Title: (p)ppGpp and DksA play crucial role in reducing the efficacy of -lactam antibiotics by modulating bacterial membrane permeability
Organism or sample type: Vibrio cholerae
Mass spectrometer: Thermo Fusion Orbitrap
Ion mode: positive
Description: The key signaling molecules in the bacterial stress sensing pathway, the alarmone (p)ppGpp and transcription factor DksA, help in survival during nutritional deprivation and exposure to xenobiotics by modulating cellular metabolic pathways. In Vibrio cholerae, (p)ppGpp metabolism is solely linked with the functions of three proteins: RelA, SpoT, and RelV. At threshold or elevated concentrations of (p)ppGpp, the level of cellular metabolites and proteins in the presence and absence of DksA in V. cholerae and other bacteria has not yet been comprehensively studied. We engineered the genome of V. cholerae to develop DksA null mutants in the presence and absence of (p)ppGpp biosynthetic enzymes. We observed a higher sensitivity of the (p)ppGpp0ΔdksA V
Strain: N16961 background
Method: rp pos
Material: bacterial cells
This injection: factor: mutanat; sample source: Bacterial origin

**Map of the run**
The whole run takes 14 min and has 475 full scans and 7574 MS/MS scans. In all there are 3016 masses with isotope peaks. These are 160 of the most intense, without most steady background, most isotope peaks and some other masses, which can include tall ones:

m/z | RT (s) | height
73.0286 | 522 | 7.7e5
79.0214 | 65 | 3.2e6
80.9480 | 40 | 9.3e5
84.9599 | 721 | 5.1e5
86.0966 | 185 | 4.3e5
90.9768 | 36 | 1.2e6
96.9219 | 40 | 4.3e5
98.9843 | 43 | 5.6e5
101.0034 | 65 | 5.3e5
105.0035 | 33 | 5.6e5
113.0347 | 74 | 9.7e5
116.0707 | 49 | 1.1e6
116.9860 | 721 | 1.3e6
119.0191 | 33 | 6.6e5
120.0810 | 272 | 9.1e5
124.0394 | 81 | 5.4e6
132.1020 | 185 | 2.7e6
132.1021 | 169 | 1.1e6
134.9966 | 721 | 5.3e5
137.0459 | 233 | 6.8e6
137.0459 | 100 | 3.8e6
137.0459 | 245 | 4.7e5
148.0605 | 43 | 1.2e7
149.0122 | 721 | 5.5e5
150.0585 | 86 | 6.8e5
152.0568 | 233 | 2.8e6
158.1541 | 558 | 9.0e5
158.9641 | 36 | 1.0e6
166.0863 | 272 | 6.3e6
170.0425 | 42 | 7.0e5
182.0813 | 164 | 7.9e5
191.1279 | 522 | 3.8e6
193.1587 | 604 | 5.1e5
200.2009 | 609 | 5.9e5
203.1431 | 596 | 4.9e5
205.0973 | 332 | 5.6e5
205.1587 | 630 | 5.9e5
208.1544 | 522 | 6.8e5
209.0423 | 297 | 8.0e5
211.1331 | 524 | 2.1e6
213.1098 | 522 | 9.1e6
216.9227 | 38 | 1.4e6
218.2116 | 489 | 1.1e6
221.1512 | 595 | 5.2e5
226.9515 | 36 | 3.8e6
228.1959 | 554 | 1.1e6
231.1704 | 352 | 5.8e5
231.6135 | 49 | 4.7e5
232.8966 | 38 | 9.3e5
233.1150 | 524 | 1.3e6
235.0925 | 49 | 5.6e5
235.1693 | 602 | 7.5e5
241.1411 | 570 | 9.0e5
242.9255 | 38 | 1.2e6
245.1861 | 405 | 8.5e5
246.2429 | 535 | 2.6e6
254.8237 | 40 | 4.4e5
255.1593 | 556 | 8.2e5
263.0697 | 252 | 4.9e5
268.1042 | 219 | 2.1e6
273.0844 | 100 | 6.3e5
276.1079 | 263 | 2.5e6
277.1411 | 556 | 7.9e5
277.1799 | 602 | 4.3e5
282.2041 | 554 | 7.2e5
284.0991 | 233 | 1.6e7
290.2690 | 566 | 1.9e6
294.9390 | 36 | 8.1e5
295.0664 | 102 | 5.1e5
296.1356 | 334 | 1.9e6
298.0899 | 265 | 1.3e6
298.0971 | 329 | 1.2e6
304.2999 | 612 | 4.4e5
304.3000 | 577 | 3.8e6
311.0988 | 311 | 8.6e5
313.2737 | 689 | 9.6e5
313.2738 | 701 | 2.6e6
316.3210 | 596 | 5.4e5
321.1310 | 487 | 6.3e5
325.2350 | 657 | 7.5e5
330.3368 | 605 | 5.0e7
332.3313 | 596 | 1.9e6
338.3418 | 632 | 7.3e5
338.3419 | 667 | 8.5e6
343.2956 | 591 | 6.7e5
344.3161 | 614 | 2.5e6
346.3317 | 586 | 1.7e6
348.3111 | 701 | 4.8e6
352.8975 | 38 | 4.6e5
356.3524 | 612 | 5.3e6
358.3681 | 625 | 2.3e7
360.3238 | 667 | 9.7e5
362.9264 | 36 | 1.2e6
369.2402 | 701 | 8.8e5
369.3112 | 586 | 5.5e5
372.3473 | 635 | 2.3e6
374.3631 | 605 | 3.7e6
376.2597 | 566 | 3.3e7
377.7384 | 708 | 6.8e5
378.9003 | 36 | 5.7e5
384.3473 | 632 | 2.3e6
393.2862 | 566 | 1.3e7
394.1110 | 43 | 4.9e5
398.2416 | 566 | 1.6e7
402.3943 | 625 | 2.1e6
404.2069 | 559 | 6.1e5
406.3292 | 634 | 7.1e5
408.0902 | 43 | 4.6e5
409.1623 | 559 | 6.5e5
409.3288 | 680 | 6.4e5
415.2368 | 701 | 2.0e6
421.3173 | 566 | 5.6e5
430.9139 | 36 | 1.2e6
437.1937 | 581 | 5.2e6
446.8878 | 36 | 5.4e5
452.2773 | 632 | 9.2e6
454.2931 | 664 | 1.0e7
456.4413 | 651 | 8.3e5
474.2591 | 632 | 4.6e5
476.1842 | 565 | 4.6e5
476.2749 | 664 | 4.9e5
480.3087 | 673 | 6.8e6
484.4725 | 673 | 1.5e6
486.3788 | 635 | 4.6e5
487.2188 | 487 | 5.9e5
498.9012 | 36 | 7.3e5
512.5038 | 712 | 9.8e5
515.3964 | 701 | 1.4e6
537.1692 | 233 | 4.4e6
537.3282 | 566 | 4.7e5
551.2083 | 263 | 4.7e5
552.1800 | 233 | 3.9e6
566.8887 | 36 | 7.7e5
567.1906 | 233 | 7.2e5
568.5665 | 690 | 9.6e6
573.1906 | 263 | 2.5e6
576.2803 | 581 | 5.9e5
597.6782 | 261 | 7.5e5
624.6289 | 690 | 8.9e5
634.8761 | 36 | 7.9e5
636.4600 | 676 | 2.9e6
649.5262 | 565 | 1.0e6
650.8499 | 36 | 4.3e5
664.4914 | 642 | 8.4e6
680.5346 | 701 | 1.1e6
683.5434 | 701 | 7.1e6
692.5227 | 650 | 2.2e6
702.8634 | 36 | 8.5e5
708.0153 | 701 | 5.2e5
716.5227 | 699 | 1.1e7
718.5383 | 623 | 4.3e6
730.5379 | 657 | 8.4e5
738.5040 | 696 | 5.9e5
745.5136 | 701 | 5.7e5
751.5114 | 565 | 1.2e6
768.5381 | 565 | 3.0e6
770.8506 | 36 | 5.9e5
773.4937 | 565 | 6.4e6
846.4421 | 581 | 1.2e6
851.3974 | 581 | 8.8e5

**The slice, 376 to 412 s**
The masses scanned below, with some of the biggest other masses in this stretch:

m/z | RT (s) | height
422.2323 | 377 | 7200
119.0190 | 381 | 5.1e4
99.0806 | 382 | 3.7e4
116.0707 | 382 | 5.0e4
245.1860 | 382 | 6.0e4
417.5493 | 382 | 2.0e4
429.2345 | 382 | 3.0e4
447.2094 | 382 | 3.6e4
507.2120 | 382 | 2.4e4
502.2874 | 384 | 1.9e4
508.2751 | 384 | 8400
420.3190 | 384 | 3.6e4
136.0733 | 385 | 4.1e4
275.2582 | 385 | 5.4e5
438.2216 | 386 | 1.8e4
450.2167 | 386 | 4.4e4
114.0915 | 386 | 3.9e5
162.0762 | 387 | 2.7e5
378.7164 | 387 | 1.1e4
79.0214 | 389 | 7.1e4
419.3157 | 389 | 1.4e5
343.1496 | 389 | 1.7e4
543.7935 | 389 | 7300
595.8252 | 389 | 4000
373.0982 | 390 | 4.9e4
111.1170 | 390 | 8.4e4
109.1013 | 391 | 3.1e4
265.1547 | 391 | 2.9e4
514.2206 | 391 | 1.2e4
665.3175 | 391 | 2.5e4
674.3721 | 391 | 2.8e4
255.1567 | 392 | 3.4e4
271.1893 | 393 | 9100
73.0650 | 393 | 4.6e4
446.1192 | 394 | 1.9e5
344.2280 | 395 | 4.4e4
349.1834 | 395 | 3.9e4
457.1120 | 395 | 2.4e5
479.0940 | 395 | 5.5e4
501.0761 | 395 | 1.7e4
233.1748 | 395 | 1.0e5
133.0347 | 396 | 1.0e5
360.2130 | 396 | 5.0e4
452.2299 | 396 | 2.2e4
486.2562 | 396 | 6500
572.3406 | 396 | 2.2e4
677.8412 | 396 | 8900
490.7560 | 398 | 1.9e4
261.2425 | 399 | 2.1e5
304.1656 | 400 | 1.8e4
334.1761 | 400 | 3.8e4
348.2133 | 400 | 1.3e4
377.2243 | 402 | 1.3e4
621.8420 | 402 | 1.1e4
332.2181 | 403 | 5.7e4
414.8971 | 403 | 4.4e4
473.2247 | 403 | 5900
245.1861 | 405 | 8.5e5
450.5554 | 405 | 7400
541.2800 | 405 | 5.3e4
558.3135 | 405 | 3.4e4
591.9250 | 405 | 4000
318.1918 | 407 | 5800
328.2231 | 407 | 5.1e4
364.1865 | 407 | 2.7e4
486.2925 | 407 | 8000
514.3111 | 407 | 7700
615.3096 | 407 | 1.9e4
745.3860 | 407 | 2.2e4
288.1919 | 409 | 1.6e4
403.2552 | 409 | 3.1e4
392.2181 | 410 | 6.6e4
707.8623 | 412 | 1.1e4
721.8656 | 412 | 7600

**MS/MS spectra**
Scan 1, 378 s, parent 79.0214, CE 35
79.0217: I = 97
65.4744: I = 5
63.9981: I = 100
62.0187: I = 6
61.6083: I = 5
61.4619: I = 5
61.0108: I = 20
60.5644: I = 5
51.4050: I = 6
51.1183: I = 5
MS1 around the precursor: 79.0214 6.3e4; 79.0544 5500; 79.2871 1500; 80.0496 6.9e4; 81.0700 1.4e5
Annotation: Best structure, with high confidence: Dimethyl sulfoxide, C[S+](C)[O-] (C2H6OS, [M+H]+).
Assigned peaks: m/z 61.0108 C2H5S+ (loss of H2O); m/z 79.0217 C2H7OS+ (precursor)
Possible structures for C2H6OS [M+H]+ (probability): Dimethyl sulfoxide, C[S+](C)[O-], p=90%; something else, p=10%

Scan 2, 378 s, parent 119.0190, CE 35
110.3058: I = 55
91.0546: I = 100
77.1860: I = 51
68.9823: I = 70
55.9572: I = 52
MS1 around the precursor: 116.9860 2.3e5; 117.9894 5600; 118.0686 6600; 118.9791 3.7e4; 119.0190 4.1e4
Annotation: Likely magnesium adduct ion: MgC2H7O4+. This scan alone may not settle the call. The spectrum may be mixed.

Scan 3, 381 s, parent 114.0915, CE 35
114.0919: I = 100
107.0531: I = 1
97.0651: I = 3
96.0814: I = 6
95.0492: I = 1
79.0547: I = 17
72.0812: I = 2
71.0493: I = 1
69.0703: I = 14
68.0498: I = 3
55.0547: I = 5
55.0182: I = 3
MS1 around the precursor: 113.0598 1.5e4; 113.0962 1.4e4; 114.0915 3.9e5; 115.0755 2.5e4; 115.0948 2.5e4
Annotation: Composition C6H12NO+; not identified further.
Assigned peaks: m/z 55.0182 C3H3O+ (loss of C3H9N); m/z 55.0547 C4H7+ (loss of C2H5NO); m/z 68.0498 C4H6N+ (loss of C2H6O); m/z 69.0703 C5H9+ (loss of CH3NO); m/z 71.0493 C4H7O+ (loss of C2H5N); m/z 72.0812 C4H10N+ (loss of C2H2O); m/z 79.0547 C6H7+ (loss of H2O + NH3); m/z 96.0814 C6H10N+ (loss of H2O); m/z 97.0651 C6H9O+ (loss of NH3); m/z 114.0919 C6H12NO+ (precursor)

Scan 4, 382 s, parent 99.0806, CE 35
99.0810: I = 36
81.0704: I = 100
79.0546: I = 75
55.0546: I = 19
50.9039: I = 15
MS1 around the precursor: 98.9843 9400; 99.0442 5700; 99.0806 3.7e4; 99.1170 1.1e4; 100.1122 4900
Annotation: Composition C6H11O+; not identified further. Possibly formed in the source.
Assigned peaks: m/z 55.0546 C4H7+ (loss of C2H4O); m/z 81.0704 C6H9+ (loss of H2O); m/z 99.0810 C6H11O+ (precursor)

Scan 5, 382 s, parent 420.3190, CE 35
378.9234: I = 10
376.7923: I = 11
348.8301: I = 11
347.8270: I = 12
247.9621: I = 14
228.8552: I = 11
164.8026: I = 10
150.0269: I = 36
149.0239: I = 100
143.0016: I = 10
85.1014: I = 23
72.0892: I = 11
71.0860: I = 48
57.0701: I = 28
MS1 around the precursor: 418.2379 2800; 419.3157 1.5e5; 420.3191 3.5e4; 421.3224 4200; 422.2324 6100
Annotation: Tentatively Diisononyl phthalate, CC(C)CCCCCCOC(=O)c1ccccc1C(=O)OCCCCCCC(C)C or a related isomer (C26H42O4, [M+H]+). Likely class: Benzene and substituted derivatives. The selected precursor is its M+1 isotope peak.

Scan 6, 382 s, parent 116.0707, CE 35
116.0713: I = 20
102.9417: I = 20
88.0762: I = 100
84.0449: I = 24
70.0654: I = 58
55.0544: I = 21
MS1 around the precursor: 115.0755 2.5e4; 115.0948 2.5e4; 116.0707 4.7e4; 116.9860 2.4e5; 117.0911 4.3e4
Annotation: Composition C5H10NO2+; not identified further.
Assigned peaks: m/z 55.0544 C4H7+ (loss of CH3NO2); m/z 70.0654 C4H8N+ (loss of CH2O2); m/z 84.0449 C4H6NO+ (loss of CH4O); m/z 88.0762 C4H10NO+ (loss of CO); m/z 116.0713 C5H10NO2+ (precursor)
Possible structures for C5H9NO2 [M+H]+ (probability): N-Formylmorpholine, O=CN1CCOCC1, p=6%; N-[(1R)-2-(hydroxymethyl)cyclopropyl]formamide, O=CNC1CC1CO, p=5%; 3-methylmorpholin-2-one, CC1NCCOC1=O, p=3%; something else, p=86%

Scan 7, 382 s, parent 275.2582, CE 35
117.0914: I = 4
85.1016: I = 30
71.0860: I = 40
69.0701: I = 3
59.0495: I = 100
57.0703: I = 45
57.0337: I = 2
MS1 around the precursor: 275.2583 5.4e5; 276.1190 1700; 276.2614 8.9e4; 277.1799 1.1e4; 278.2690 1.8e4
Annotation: Ion C16H35O3+, likely [M+H]+ of C16H34O3; structure open.
Assigned peaks: m/z 57.0703 C4H9+; m/z 59.0495 C3H7O+; m/z 71.0860 C5H11+; m/z 85.1016 C6H13+; m/z 117.0914 C6H13O2+
Possible structures for C16H34O3 [M+H]+ (probability): 1-(1-decoxypropan-2-yloxy)propan-2-ol, CCCCCCCCCCOCC(C)OCC(C)O, p=11%; CC(C)CCCC(C)CCOCC(C)OCC(C)O (in silico), p=8%; something else, p=81%

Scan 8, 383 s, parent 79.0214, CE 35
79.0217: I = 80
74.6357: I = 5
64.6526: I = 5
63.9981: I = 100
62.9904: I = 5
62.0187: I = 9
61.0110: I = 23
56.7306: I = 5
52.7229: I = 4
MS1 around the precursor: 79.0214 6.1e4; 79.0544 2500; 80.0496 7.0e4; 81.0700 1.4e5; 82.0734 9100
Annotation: Best structure, with high confidence: Dimethyl sulfoxide, C[S+](C)[O-] (C2H6OS, [M+H]+).
Assigned peaks: m/z 61.0110 C2H5S+ (loss of H2O); m/z 62.9904 CH3OS+ (loss of CH4); m/z 79.0217 C2H7OS+ (precursor)
Possible structures for C2H6OS [M+H]+ (probability): Dimethyl sulfoxide, C[S+](C)[O-], p=90%; something else, p=10%

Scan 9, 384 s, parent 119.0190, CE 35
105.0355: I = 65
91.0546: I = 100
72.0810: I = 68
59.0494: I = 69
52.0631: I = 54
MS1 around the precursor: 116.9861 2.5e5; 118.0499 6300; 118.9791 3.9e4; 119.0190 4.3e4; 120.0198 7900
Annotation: Likely magnesium adduct ion: MgC2H7O4+. This scan alone may not settle the call. The spectrum may be mixed.

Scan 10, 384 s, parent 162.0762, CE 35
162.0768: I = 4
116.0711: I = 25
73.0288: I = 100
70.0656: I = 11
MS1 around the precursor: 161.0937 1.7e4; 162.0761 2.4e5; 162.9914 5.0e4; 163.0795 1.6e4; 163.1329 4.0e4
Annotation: Composition C6H12NO4+; not identified further.
Assigned peaks: m/z 70.0656 C4H8N+ (loss of C2H4O4); m/z 73.0288 C3H5O2+ (loss of C3H7NO2); m/z 116.0711 C5H10NO2+ (loss of CH2O2); m/z 162.0768 C6H12NO4+ (precursor)

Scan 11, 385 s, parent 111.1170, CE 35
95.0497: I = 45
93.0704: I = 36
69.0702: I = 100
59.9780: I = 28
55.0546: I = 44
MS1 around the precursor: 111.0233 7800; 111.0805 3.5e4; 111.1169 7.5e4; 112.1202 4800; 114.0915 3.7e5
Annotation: Composition C8H15+; not identified further.
Assigned peaks: m/z 55.0546 C4H7+ (loss of C4H8); m/z 69.0702 C5H9+ (loss of C3H6)

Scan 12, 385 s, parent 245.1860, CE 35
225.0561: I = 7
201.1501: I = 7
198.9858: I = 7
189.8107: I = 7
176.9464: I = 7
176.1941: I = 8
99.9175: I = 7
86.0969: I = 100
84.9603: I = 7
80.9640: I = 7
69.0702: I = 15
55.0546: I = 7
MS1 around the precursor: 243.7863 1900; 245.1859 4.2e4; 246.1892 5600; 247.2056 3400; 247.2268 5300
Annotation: Ion C12H25N2O3+, likely [M+H]+ of C12H24N2O3; structure open. Likely class: Carboxylic acids and derivatives.
Assigned peaks: m/z 55.0546 C4H7+; m/z 69.0702 C5H9+; m/z 86.0969 C5H12N+; m/z 201.1501 C11H21O3+ (loss of CH4N2)
Possible structures for C12H24N2O3 [M+H]+ (probability): Leucylleucine, CC(C)CC(N)C(=O)NC(CC(C)C)C(=O)O, p=9%; H-Leu-Ile-OH, CCC(C)C(NC(=O)C(N)CC(C)C)C(=O)O, p=8%; H-Ile-Leu-OH, CCC(C)C(N)C(=O)NC(CC(C)C)C(=O)O, p=5%; something else, p=78%

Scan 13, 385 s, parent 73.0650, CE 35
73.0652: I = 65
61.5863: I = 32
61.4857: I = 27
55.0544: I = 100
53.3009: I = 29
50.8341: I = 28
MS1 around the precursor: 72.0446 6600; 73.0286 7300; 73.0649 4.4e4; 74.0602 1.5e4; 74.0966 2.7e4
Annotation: Composition C4H9O+; not identified further. This scan alone may not settle the call.

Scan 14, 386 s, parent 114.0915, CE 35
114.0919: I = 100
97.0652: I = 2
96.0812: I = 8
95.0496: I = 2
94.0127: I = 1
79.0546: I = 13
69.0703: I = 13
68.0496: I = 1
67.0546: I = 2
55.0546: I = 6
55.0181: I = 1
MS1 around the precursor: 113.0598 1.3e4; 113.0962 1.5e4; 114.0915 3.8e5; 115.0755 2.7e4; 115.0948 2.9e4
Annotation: Composition C6H12NO+; not identified further.
Assigned peaks: m/z 55.0181 C3H3O+ (loss of C3H9N); m/z 55.0546 C4H7+ (loss of C2H5NO); m/z 67.0546 C5H7+ (loss of CH5NO); m/z 68.0496 C4H6N+ (loss of C2H6O); m/z 69.0703 C5H9+ (loss of CH3NO); m/z 79.0546 C6H7+ (loss of H2O + NH3); m/z 96.0812 C6H10N+ (loss of H2O); m/z 97.0652 C6H9O+ (loss of NH3); m/z 114.0919 C6H12NO+ (precursor)

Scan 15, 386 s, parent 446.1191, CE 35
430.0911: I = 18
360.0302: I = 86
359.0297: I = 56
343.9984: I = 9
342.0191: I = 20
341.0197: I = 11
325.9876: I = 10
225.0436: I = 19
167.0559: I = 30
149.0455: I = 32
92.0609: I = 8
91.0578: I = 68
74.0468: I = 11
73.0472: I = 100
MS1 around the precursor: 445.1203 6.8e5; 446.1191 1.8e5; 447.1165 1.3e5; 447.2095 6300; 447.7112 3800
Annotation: Reads as siloxane background ion.

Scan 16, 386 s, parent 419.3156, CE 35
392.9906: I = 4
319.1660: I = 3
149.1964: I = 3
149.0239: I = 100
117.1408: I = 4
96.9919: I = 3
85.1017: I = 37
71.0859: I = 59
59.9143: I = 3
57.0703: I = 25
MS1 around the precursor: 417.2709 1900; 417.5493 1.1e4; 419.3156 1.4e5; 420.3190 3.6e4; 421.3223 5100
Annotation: C26H43O4+ fits the precursor's mass; [M+H]+ of C26H42O4. Structure not assigned.
Assigned peaks: m/z 57.0703 C4H9+; m/z 71.0859 C5H11+; m/z 85.1017 C6H13+; m/z 149.0239 C8H5O3+

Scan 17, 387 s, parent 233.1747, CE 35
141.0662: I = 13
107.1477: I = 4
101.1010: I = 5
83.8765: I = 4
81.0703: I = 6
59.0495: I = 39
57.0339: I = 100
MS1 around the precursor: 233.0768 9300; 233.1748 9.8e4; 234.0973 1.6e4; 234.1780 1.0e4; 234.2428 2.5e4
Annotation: Composition C12H25O4+; not identified further.
Assigned peaks: m/z 57.0339 C3H5O+; m/z 59.0495 C3H7O+; m/z 81.0703 C6H9+
Possible structures (probability): C=CCOCC(C)OCC(C)OCC(C)O as [M+H]+, p=5%; Tetrapropylene glycol, CC(O)COC(C)COC(C)COC(C)CO as [M+H-H2O]+, p=5%; something else, p=90%

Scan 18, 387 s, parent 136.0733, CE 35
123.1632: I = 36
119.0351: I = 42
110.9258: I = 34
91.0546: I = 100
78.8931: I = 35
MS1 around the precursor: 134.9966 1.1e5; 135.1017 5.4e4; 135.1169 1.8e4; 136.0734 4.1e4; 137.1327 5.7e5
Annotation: Composition C6H11NNaO+; not identified further. Another ion of the same compound would help confirm this. The spectrum may be mixed.

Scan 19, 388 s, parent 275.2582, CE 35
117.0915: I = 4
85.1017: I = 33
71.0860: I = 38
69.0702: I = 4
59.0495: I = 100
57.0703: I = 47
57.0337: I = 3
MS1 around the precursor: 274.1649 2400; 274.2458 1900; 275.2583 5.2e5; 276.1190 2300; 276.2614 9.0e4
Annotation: Ion C16H35O3+, likely [M+H]+ of C16H34O3; structure open.
Assigned peaks: m/z 57.0703 C4H9+; m/z 59.0495 C3H7O+; m/z 71.0860 C5H11+; m/z 85.1017 C6H13+; m/z 117.0915 C6H13O2+
Possible structures for C16H34O3 [M+H]+ (probability): 1-(1-decoxypropan-2-yloxy)propan-2-ol, CCCCCCCCCCOCC(C)OCC(C)O, p=11%; CC(C)CCCC(C)CCOCC(C)OCC(C)O (in silico), p=8%; something else, p=81%

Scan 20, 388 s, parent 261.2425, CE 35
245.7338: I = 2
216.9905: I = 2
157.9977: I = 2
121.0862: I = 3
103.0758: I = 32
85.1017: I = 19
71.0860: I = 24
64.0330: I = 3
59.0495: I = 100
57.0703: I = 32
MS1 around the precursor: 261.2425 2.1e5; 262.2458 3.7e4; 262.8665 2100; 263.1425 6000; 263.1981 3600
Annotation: Ion C15H33O3+, likely [M+H]+ of C15H32O3; structure open. Likely class: Organooxygen compounds.
Assigned peaks: m/z 57.0703 C4H9+; m/z 59.0495 C3H7O+; m/z 71.0860 C5H11+; m/z 85.1017 C6H13+; m/z 103.0758 C5H11O2+
Possible structures for C15H32O3 [M+H]+ (probability): 1-[2-(2-methoxyethoxy)ethoxy]decane, CCCCCCCCCCOCCOCCOC, p=45%; something else, p=55%

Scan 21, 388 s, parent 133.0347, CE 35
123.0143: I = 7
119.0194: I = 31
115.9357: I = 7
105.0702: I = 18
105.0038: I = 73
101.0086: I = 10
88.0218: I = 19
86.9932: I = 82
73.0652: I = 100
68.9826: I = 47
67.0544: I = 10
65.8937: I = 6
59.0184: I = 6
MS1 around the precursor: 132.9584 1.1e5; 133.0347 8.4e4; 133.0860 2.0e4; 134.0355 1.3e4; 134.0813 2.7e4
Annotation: Likely magnesium adduct ion: MgC3H9O4+. The spectrum may be mixed.

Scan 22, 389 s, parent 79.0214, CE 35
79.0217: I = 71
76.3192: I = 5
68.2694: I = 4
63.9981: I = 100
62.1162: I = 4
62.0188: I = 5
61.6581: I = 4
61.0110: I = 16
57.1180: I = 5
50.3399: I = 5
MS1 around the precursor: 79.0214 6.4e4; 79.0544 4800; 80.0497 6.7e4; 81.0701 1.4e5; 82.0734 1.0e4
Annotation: Best structure, with high confidence: Dimethyl sulfoxide, C[S+](C)[O-] (C2H6OS, [M+H]+).
Assigned peaks: m/z 61.0110 C2H5S+ (loss of H2O); m/z 79.0217 C2H7OS+ (precursor)
Possible structures for C2H6OS [M+H]+ (probability): Dimethyl sulfoxide, C[S+](C)[O-], p=90%; something else, p=10%

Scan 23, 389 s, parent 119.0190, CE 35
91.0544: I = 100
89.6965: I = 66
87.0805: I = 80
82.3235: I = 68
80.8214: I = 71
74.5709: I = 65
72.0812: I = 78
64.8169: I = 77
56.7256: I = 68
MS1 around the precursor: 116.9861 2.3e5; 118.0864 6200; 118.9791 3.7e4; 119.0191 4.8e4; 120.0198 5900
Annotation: Likely magnesium adduct ion: MgC2H7O4+. This scan alone may not settle the call.

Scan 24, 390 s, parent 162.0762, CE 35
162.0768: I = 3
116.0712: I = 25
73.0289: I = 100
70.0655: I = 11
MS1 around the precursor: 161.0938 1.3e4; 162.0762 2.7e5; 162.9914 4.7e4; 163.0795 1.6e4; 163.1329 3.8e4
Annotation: Composition C6H12NO4+; not identified further.
Assigned peaks: m/z 70.0655 C4H8N+ (loss of C2H4O4); m/z 73.0289 C3H5O2+ (loss of C3H7NO2); m/z 116.0712 C5H10NO2+ (loss of CH2O2); m/z 162.0768 C6H12NO4+ (precursor)

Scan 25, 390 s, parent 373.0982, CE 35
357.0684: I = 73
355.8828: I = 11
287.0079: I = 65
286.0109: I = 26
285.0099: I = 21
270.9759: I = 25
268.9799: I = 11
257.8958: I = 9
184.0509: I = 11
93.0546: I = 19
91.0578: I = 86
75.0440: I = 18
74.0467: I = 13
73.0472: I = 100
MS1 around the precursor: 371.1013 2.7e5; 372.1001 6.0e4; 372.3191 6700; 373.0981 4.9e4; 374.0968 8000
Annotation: Reads as siloxane background ion.

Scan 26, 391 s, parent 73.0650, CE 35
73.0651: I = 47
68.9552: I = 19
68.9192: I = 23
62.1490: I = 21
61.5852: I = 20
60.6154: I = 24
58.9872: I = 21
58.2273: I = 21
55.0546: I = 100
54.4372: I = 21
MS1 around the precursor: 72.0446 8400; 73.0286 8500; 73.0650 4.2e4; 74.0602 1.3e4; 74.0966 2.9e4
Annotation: Ion C4H9O+, likely [M+H]+ of C4H8O; structure open. Some main peaks are unassigned, so the spectrum may be mixed.

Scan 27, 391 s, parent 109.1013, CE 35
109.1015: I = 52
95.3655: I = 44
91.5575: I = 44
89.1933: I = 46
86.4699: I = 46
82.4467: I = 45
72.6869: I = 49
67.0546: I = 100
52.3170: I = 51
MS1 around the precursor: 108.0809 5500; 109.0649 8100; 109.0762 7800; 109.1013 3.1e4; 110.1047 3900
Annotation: Composition C8H13+; not identified further. This scan alone may not settle the call. Some main peaks are unassigned, so the spectrum may be mixed.

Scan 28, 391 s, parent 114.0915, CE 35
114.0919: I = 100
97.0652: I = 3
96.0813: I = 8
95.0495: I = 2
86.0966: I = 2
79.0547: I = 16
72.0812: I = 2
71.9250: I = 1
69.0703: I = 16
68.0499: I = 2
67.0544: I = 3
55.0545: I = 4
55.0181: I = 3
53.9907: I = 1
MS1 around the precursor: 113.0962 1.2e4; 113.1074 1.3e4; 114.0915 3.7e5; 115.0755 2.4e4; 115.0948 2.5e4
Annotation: Composition C6H12NO+; not identified further.
Assigned peaks: m/z 55.0181 C3H3O+ (loss of C3H9N); m/z 55.0545 C4H7+ (loss of C2H5NO); m/z 67.0544 C5H7+ (loss of CH5NO); m/z 68.0499 C4H6N+ (loss of C2H6O); m/z 69.0703 C5H9+ (loss of CH3NO); m/z 72.0812 C4H10N+ (loss of C2H2O); m/z 79.0547 C6H7+ (loss of H2O + NH3); m/z 86.0966 C5H12N+ (loss of CO); m/z 96.0813 C6H10N+ (loss of H2O); m/z 97.0652 C6H9O+ (loss of NH3); m/z 114.0919 C6H12NO+ (precursor)

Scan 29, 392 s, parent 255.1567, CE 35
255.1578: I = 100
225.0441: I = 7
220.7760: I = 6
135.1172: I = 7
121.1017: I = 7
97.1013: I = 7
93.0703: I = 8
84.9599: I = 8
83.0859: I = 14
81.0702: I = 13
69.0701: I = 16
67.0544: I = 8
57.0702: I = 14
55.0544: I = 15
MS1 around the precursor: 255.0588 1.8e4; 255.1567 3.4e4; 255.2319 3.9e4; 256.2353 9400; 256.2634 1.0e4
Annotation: Composition C12H24NaO4+; not identified further. Another ion of the same compound would help confirm this.
Assigned peaks: m/z 55.0544 C4H7+; m/z 57.0702 C4H9+; m/z 67.0544 C5H7+; m/z 69.0701 C5H9+; m/z 81.0702 C6H9+; m/z 83.0859 C6H11+; m/z 93.0703 C7H9+; m/z 97.1013 C7H13+; m/z 121.1017 C9H13+; m/z 135.1172 C10H15+; m/z 255.1578 C12H24NaO4+ (precursor)

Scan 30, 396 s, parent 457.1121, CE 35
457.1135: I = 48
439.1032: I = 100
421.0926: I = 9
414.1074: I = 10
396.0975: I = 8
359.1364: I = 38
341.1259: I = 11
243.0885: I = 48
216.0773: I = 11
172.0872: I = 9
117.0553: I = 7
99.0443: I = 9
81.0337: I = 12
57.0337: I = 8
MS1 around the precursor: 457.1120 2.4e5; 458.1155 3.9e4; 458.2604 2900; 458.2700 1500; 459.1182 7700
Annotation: [M+H]+, C17H21N4O9P, Cc1cc2nc3c(O)nc(=O)nc-3n(CC(O)C(O)C(O)COP(=O)(O)O)c2cc1C, flavin mononucleotide [level 2].
Assigned peaks: m/z 57.0337 C3H5O+; m/z 81.0337 C5H5O+; m/z 99.0443 C5H7O2+; m/z 117.0553 C5H9O3+; m/z 172.0872 C10H10N3+; m/z 216.0773 C11H10N3O2+; m/z 243.0885 C12H11N4O2+; m/z 359.1364 C17H19N4O5+ (loss of H3PO4); m/z 396.0975 C16H19N3O7P+ (loss of CH3NO2); m/z 414.1074 C16H21N3O8P+ (loss of HNCO); m/z 421.0926 C17H18N4O7P+ (loss of 2 H2O); m/z 439.1032 C17H20N4O8P+ (loss of H2O); m/z 457.1135 C17H22N4O9P+ (precursor)

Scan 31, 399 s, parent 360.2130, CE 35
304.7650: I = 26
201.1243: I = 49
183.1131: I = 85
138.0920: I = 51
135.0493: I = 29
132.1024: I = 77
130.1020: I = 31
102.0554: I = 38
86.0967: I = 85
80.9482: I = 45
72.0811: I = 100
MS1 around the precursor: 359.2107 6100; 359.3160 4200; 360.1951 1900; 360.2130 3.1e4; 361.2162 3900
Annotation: Tentatively Glu-Val-Leu, CC(C)CC(NC(=O)C(NC(=O)C(N)CCC(=O)O)C(C)C)C(=O)O or a related isomer (C16H29N3O6, [M+H]+).
Assigned peaks: m/z 72.0811 C4H10N+; m/z 86.0967 C5H12N+; m/z 102.0554 C4H8NO2+; m/z 132.1024 C6H14NO2+; m/z 138.0920 C8H12NO+; m/z 183.1131 C9H15N2O2+; m/z 201.1243 C9H17N2O3+
Possible structures for C16H29N3O6 [M+H]+ (probability): Glu-Val-Leu, CC(C)CC(NC(=O)C(NC(=O)C(N)CCC(=O)O)C(C)C)C(=O)O, p=36%; Glu-Val-Ile, CCC(C)C(NC(=O)C(NC(=O)C(N)CCC(=O)O)C(C)C)C(=O)O, p=5%; something else, p=59%

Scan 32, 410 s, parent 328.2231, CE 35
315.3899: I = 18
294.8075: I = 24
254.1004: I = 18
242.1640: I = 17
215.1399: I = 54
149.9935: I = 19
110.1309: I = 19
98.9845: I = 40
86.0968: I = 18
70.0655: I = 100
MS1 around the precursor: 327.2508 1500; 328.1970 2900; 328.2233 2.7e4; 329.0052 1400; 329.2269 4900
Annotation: Tentative composition C16H30N3O4+.
Assigned peaks: m/z 70.0655 C4H8N+; m/z 86.0968 C5H12N+; m/z 215.1399 C10H19N2O3+
Possible structures for C16H29N3O4 [M+H]+ (probability): Diprotin B, CC(C)CC(NC(=O)C1CCCN1C(=O)C(N)C(C)C)C(=O)O, p=6%; Ile-Pro-Val, CCC(C)C(N)C(=O)N1CCCC1C(=O)NC(C(=O)O)C(C)C, p=6%; CCCC(N)C(=O)N1CCCC1C(=O)NC(CC(C)C)C(=O)O (in silico), p=3%; something else, p=85%

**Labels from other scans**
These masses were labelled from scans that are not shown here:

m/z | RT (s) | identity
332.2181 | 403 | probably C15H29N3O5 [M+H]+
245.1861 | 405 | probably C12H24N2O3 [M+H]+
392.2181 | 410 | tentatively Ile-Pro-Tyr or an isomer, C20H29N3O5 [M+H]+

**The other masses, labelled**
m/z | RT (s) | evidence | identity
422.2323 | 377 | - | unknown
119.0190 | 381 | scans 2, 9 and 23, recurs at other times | probably a magnesium adduct ion (perhaps background, or a peak's tail)
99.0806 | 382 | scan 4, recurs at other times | C6H11O+ (perhaps background, or a peak's tail)
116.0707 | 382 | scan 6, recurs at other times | C5H10NO2+ (perhaps background, or a peak's tail)
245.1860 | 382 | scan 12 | probably C12H24N2O3 [M+H]+
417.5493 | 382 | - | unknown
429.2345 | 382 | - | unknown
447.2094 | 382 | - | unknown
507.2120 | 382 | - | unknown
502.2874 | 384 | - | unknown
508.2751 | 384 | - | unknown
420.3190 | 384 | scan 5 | perhaps an isotope peak of C26H43O4+
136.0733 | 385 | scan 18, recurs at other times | probably C6H11NNaO+ (the spectrum may be mixed) (perhaps background, or a peak's tail)
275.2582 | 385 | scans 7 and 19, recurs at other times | probably C16H34O3 [M+H]+ (perhaps background, or a peak's tail)
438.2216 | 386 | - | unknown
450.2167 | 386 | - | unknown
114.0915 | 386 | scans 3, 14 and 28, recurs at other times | C6H12NO+ (perhaps background, or a peak's tail)
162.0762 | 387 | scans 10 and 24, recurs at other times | C6H12NO4+ (perhaps background, or a peak's tail)
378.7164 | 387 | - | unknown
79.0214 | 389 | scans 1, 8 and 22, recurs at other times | Dimethyl sulfoxide, C2H6OS [M+H]+, usually a lab contaminant (perhaps background, or a peak's tail)
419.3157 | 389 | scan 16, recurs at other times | probably C26H42O4 [M+H]+ (perhaps background, or a peak's tail)
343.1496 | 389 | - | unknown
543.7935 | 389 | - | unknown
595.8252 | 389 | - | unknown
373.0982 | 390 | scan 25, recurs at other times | probably a siloxane background ion (perhaps background, or a peak's tail)
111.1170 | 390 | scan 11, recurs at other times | C8H15+ (perhaps background, or a peak's tail)
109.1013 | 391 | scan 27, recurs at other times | probably C8H13+ (the spectrum may be mixed) (perhaps background, or a peak's tail)
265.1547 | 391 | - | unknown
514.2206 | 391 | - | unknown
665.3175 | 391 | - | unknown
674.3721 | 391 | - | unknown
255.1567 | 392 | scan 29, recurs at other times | probably C12H24NaO4+ (perhaps background, or a peak's tail)
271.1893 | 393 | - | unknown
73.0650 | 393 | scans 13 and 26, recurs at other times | probably C4H8O [M+H]+ (the spectrum may be mixed) (perhaps background, or a peak's tail)
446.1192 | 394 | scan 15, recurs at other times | probably a siloxane background ion (perhaps background, or a peak's tail)
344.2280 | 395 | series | probably an ethoxylated polymer, one of a series 44.026 Da apart in neutral mass
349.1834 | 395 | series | probably an ethoxylated polymer, one of a series 44.026 Da apart in neutral mass
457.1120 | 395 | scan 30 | putatively flavin mononucleotide, C17H21N4O9P [M+H]+
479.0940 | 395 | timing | probably [M+Na]+ of the molecule that gives 457.1120 (putatively flavin mononucleotide)
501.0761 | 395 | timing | probably [M+2Na-H]+ of the molecule that gives 457.1120 (putatively flavin mononucleotide)
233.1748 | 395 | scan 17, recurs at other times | C12H25O4+ (perhaps background, or a peak's tail)
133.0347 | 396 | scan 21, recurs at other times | probably a magnesium adduct ion (perhaps background, or a peak's tail)
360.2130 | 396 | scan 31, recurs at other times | tentatively Glu-Val-Leu or an isomer, C16H29N3O6 [M+H]+ (perhaps background, or a peak's tail)
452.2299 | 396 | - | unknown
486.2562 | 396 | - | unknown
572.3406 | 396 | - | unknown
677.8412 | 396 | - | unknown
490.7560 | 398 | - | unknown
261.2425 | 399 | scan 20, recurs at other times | probably C15H32O3 [M+H]+ (perhaps background, or a peak's tail)
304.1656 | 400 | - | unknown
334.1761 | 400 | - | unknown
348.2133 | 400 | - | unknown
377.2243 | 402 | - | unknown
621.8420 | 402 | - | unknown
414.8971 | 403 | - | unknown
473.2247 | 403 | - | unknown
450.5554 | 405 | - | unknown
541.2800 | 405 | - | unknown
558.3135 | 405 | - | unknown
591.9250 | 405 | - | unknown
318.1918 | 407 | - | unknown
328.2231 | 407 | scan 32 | tentatively C16H30N3O4+
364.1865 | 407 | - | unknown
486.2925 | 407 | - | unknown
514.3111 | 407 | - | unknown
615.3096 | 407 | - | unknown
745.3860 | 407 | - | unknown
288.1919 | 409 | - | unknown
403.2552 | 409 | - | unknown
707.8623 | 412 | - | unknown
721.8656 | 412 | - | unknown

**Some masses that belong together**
- At 395 s, 3 masses probably come from one molecule, putatively flavin mononucleotide (C17H21N4O9P): 457.1120 [M+H]+, 479.0940 [M+Na]+ and 501.0761 [M+2Na-H]+.